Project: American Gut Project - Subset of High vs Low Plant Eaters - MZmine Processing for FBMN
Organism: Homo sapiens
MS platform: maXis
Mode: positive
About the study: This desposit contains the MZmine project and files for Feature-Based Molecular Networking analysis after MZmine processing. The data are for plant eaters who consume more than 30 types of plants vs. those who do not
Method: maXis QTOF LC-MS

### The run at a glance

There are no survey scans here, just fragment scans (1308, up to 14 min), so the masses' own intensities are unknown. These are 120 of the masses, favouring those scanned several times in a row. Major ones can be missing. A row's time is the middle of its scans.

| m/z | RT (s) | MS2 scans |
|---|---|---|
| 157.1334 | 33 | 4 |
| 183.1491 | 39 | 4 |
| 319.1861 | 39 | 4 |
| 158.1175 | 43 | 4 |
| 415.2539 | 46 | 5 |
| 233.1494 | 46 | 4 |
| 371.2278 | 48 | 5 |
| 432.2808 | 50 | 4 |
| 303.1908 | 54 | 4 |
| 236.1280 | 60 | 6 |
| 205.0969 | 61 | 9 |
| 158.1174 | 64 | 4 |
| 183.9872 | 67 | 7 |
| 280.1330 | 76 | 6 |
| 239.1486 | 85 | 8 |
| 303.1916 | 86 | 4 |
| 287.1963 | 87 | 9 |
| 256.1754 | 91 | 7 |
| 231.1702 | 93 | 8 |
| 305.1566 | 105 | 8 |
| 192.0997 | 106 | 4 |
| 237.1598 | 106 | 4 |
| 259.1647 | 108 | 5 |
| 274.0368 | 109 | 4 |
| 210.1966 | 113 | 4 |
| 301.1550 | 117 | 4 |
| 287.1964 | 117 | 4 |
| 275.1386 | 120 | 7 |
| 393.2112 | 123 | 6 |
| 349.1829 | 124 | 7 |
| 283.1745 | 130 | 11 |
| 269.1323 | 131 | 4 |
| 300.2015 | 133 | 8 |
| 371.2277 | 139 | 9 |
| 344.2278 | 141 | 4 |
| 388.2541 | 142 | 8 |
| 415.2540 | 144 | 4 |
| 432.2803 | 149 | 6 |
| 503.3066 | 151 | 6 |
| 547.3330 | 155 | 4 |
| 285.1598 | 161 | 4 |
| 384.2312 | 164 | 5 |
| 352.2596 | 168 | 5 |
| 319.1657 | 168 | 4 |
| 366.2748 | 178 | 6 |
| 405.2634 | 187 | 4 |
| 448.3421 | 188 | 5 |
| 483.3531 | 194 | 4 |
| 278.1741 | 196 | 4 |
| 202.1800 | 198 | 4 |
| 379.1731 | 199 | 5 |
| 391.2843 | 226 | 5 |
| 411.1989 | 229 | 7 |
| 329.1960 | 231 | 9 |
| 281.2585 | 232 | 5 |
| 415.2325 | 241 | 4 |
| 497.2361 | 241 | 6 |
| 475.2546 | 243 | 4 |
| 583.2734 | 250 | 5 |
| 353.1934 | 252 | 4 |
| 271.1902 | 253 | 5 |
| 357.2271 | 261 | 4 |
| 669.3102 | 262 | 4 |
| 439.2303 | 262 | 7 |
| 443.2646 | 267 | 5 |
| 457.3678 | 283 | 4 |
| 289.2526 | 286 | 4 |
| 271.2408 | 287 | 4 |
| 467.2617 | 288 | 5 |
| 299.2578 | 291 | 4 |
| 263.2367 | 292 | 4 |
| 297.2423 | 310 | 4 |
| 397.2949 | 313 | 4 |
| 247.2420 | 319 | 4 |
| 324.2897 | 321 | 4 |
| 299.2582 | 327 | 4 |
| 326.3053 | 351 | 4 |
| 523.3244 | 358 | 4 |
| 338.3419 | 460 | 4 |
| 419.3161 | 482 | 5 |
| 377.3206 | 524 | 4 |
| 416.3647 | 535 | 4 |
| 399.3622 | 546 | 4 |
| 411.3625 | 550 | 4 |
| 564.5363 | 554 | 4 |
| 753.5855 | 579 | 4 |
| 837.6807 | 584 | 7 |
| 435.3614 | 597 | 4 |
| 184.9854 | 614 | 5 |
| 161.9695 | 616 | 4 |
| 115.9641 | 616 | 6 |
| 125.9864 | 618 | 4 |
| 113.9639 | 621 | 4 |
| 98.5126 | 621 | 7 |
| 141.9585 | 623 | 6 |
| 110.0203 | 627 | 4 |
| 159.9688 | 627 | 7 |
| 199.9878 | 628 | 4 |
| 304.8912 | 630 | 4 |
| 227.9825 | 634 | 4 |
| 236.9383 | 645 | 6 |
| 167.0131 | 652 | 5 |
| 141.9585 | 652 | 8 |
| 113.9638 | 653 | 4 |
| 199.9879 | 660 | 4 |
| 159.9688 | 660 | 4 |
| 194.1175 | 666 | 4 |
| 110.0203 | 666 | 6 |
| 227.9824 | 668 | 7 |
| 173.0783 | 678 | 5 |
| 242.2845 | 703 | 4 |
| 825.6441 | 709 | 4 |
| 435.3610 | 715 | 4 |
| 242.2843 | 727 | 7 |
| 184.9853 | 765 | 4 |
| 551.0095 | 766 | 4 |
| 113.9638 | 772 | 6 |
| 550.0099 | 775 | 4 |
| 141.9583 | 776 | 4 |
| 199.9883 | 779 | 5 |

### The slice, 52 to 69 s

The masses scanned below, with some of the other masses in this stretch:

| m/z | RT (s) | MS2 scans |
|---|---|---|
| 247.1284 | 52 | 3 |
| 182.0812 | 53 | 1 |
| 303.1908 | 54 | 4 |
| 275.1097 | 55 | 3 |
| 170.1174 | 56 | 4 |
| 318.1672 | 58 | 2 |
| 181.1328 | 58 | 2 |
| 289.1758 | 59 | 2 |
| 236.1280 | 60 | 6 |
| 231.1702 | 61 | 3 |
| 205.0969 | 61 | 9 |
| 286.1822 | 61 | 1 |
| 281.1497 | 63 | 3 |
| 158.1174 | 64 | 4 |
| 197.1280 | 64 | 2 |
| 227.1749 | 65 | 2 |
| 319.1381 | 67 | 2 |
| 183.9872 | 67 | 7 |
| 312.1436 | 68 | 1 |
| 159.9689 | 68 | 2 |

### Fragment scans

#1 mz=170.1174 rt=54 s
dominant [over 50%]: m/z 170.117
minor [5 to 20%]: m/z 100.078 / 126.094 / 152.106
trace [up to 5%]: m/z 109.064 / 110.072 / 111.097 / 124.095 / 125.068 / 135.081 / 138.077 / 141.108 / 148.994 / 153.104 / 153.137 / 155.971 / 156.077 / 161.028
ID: C9H16NO2+; most likely C9H15NO2 as [M+H]+. No structure assigned.

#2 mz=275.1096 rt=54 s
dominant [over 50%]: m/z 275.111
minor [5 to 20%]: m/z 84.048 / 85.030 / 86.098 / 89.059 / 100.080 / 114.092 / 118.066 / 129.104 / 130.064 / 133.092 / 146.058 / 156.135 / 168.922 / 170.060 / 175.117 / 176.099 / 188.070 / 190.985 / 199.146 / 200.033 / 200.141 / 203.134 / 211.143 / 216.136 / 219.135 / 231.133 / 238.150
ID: Fragments with one fitting formula: 89.059 C4H9O2+. Possible markers: 89.059 (polyethylene glycol unit). No formula scored well. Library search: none.

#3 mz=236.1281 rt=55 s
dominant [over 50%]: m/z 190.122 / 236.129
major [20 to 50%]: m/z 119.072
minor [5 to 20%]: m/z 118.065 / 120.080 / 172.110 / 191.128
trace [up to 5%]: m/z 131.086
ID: Ion formula probably C13H18NO3+. The call may need more than this one scan.
Ranked candidates for C13H17NO3 [M+H]+:
CC(=O)C(C)NC(Cc1ccccc1)C(=O)O (in silico) (11%)
not listed (89%)
Fragment ions:
118.065 C8H8N+
120.080 C8H10N+
190.122 C12H16NO+ loss of CH2O2
236.129 precursor

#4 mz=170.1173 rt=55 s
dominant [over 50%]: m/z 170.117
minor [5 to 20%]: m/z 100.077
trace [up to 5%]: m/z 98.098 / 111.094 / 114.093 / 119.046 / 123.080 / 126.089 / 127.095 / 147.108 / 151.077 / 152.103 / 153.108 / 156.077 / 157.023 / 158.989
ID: Ion formula probably C9H16NO2+.

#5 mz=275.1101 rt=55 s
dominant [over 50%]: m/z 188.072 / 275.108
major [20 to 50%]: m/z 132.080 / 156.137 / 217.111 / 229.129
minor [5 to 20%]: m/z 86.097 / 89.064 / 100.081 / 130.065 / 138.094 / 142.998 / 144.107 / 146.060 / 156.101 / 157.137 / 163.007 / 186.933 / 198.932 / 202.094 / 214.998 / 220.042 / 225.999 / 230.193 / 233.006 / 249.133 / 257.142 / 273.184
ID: Fragments with one fitting formula: 86.097 C5H12N+. No formula scored well. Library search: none.

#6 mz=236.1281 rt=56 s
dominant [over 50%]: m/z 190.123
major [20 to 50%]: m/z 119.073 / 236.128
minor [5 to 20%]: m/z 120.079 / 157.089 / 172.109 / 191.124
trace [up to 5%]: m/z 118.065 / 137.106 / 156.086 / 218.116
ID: C13H18NO3+; most likely C13H17NO3 as [M+H]+. No structure assigned. Likely class: Carboxylic acids and derivatives.
Ranked candidates for C13H17NO3 [M+H]+:
CC(=O)C(C)NC(Cc1ccccc1)C(=O)O (in silico) (19%)
not listed (81%)
Fragment ions:
118.065 C8H8N+
119.073 C8H9N+•
190.123 C12H16NO+ loss of CH2O2
236.128 precursor

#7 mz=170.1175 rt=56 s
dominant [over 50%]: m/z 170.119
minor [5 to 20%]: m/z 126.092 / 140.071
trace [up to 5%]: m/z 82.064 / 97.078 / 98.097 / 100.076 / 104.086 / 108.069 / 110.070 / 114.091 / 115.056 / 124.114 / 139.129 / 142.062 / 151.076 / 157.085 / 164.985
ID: C9H16NO2+; most likely C9H15NO2 as [M+H]+. No structure assigned.

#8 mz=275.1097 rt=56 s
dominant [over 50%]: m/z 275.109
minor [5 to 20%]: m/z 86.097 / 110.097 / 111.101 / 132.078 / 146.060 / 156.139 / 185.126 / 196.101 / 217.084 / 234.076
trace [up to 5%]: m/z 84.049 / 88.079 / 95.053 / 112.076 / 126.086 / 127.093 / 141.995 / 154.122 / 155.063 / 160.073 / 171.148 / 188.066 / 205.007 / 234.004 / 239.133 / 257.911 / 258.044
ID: Losses from the precursor: HCl to 239.133. No formula scored well. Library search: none.

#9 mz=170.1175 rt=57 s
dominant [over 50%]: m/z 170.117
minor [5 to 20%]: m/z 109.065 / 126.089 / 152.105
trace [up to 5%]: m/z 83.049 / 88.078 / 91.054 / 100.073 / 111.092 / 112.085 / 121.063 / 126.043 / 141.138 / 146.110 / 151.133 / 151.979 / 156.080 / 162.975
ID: Ion formula probably C9H16NO2+.

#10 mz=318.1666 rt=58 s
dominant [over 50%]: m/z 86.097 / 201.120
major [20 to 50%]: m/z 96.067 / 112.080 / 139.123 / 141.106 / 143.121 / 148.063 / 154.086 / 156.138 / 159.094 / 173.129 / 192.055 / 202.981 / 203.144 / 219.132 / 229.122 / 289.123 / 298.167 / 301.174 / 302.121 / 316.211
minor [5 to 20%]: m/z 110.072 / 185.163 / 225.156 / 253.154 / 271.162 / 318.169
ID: Ion formula probably C13H24N3O6+. The call may need more than this one scan.

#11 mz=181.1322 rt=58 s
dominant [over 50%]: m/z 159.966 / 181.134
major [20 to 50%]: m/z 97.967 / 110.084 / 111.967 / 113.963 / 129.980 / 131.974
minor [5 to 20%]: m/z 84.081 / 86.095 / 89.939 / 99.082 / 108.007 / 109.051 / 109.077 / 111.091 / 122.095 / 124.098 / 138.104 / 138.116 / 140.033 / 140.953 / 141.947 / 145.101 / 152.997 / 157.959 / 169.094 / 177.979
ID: Fragments with one fitting formula: 84.081 C5H10N+. Possible markers: 84.081 (lysine or pipecolate immonium). No formula scored well. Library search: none.

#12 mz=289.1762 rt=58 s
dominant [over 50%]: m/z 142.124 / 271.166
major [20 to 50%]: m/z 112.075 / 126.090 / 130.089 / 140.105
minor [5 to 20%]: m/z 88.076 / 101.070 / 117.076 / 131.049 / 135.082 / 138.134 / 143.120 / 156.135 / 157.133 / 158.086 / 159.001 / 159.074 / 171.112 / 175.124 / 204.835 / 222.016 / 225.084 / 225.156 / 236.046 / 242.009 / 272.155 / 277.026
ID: Losses from the precursor: H2O to 271.166. Fragments with one fitting formula: 88.076 C4H10NO+. No formula scored well. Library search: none.

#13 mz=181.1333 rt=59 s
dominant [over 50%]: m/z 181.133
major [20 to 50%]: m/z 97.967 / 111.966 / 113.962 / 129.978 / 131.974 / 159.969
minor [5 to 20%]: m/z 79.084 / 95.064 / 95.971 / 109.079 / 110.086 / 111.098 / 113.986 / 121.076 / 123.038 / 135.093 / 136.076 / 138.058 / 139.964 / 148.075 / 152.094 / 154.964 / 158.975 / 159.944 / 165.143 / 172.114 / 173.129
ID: Losses from the precursor: C2H7N to 136.076. Fragments with one fitting formula: 136.076 C8H10NO+, 121.076 C7H9N2+. Possible markers: 136.076 (tyrosine immonium). No formula scored well. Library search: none.

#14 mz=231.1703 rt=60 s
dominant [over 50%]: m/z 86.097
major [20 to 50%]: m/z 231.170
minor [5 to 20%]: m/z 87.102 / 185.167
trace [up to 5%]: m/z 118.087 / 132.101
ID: Ion formula probably C11H23N2O3+. This scan alone may not settle the call.
Ranked candidates for C11H22N2O3 [M+H]+:
2-(5-aminopentanoylamino)-4-methylpentanoic acid, CC(C)CC(NC(=O)CCCCN)C(=O)O (13%)
Valylleucine, CC(C)CC(NC(=O)C(N)C(C)C)C(=O)O (4%)
not listed (83%)
Fragment ions:
86.097 C5H12N+
231.170 precursor

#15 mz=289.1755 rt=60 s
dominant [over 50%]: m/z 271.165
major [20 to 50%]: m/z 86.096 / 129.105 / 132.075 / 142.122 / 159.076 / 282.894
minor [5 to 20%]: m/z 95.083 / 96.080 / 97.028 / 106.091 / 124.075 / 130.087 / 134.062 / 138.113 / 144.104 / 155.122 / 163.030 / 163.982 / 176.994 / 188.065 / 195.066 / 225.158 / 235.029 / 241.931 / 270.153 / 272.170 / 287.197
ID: Ion formula probably C13H25N2O5+.

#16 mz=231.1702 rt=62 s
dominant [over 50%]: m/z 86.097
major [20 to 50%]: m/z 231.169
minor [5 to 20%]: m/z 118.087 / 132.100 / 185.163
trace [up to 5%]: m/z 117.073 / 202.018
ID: Ion formula probably C11H23N2O3+. This scan alone may not settle the call.
Ranked candidates for C11H22N2O3 [M+H]+:
2-(5-aminopentanoylamino)-4-methylpentanoic acid, CC(C)CC(NC(=O)CCCCN)C(=O)O (13%)
Valylleucine, CC(C)CC(NC(=O)C(N)C(C)C)C(=O)O (4%)
not listed (83%)
Fragment ions:
86.097 C5H12N+
118.087 C5H12NO2+
231.169 precursor

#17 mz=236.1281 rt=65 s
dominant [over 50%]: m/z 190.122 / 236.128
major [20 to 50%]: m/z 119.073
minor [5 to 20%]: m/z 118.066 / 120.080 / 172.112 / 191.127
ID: C13H18NO3+; most likely C13H17NO3 as [M+H]+. No structure assigned.
Ranked candidates for C13H17NO3 [M+H]+:
CC(=O)C(C)NC(Cc1ccccc1)C(=O)O (in silico) (19%)
not listed (81%)
Fragment ions:
118.066 C8H8N+
119.073 C8H9N+•
172.112 C12H14N+ loss of CH2O2 + H2O
190.122 C12H16NO+ loss of CH2O2
236.128 precursor

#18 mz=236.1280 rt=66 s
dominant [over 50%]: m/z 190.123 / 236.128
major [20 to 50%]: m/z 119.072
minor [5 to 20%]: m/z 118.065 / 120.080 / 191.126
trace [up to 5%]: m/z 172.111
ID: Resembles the [M+H]+ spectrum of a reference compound (CC(O)CNC(Cc1ccccc1)C(=O)O, m/z 224.1281); the precursor differs by +C. Formula C13H17NO3, [M+H]+. The link is tentative.
Fragment ions:
118.065 C8H8N+
120.080 C8H10N+
190.123 C12H16NO+ loss of CH2O2
236.128 precursor

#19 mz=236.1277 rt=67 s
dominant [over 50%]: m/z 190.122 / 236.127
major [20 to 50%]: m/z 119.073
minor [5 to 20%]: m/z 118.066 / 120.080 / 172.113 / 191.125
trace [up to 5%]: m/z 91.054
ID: C13H18NO3+; most likely C13H17NO3 as [M+H]+. No structure assigned.
Ranked candidates for C13H17NO3 [M+H]+:
CC(=O)C(C)NC(Cc1ccccc1)C(=O)O (in silico) (19%)
not listed (81%)
Fragment ions:
118.066 C8H8N+
119.073 C8H9N+•
172.113 C12H14N+ loss of CH2O2 + H2O
190.122 C12H16NO+ loss of CH2O2
236.127 precursor

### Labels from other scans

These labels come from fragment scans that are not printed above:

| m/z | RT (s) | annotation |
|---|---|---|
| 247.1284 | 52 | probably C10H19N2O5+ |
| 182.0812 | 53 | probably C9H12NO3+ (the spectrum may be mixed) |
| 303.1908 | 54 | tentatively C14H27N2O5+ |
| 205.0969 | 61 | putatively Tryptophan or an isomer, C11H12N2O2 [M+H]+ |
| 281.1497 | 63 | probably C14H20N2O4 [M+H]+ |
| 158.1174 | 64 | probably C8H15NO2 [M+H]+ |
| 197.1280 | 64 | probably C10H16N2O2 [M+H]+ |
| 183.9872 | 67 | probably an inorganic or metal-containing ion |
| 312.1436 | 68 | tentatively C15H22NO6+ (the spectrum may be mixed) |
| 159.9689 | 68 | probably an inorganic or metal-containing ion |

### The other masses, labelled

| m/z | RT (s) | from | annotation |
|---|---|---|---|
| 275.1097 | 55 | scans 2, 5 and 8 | unknown |
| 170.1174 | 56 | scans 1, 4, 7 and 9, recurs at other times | probably C9H15NO2 [M+H]+ (perhaps background, or a peak's tail) |
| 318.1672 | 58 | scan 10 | tentatively C13H24N3O6+ |
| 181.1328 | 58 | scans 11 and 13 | unknown |
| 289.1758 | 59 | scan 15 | tentatively C13H25N2O5+ |
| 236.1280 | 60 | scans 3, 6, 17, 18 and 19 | probably C13H17NO3 [M+H]+ |
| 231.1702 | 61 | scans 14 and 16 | tentatively C11H23N2O3+ |
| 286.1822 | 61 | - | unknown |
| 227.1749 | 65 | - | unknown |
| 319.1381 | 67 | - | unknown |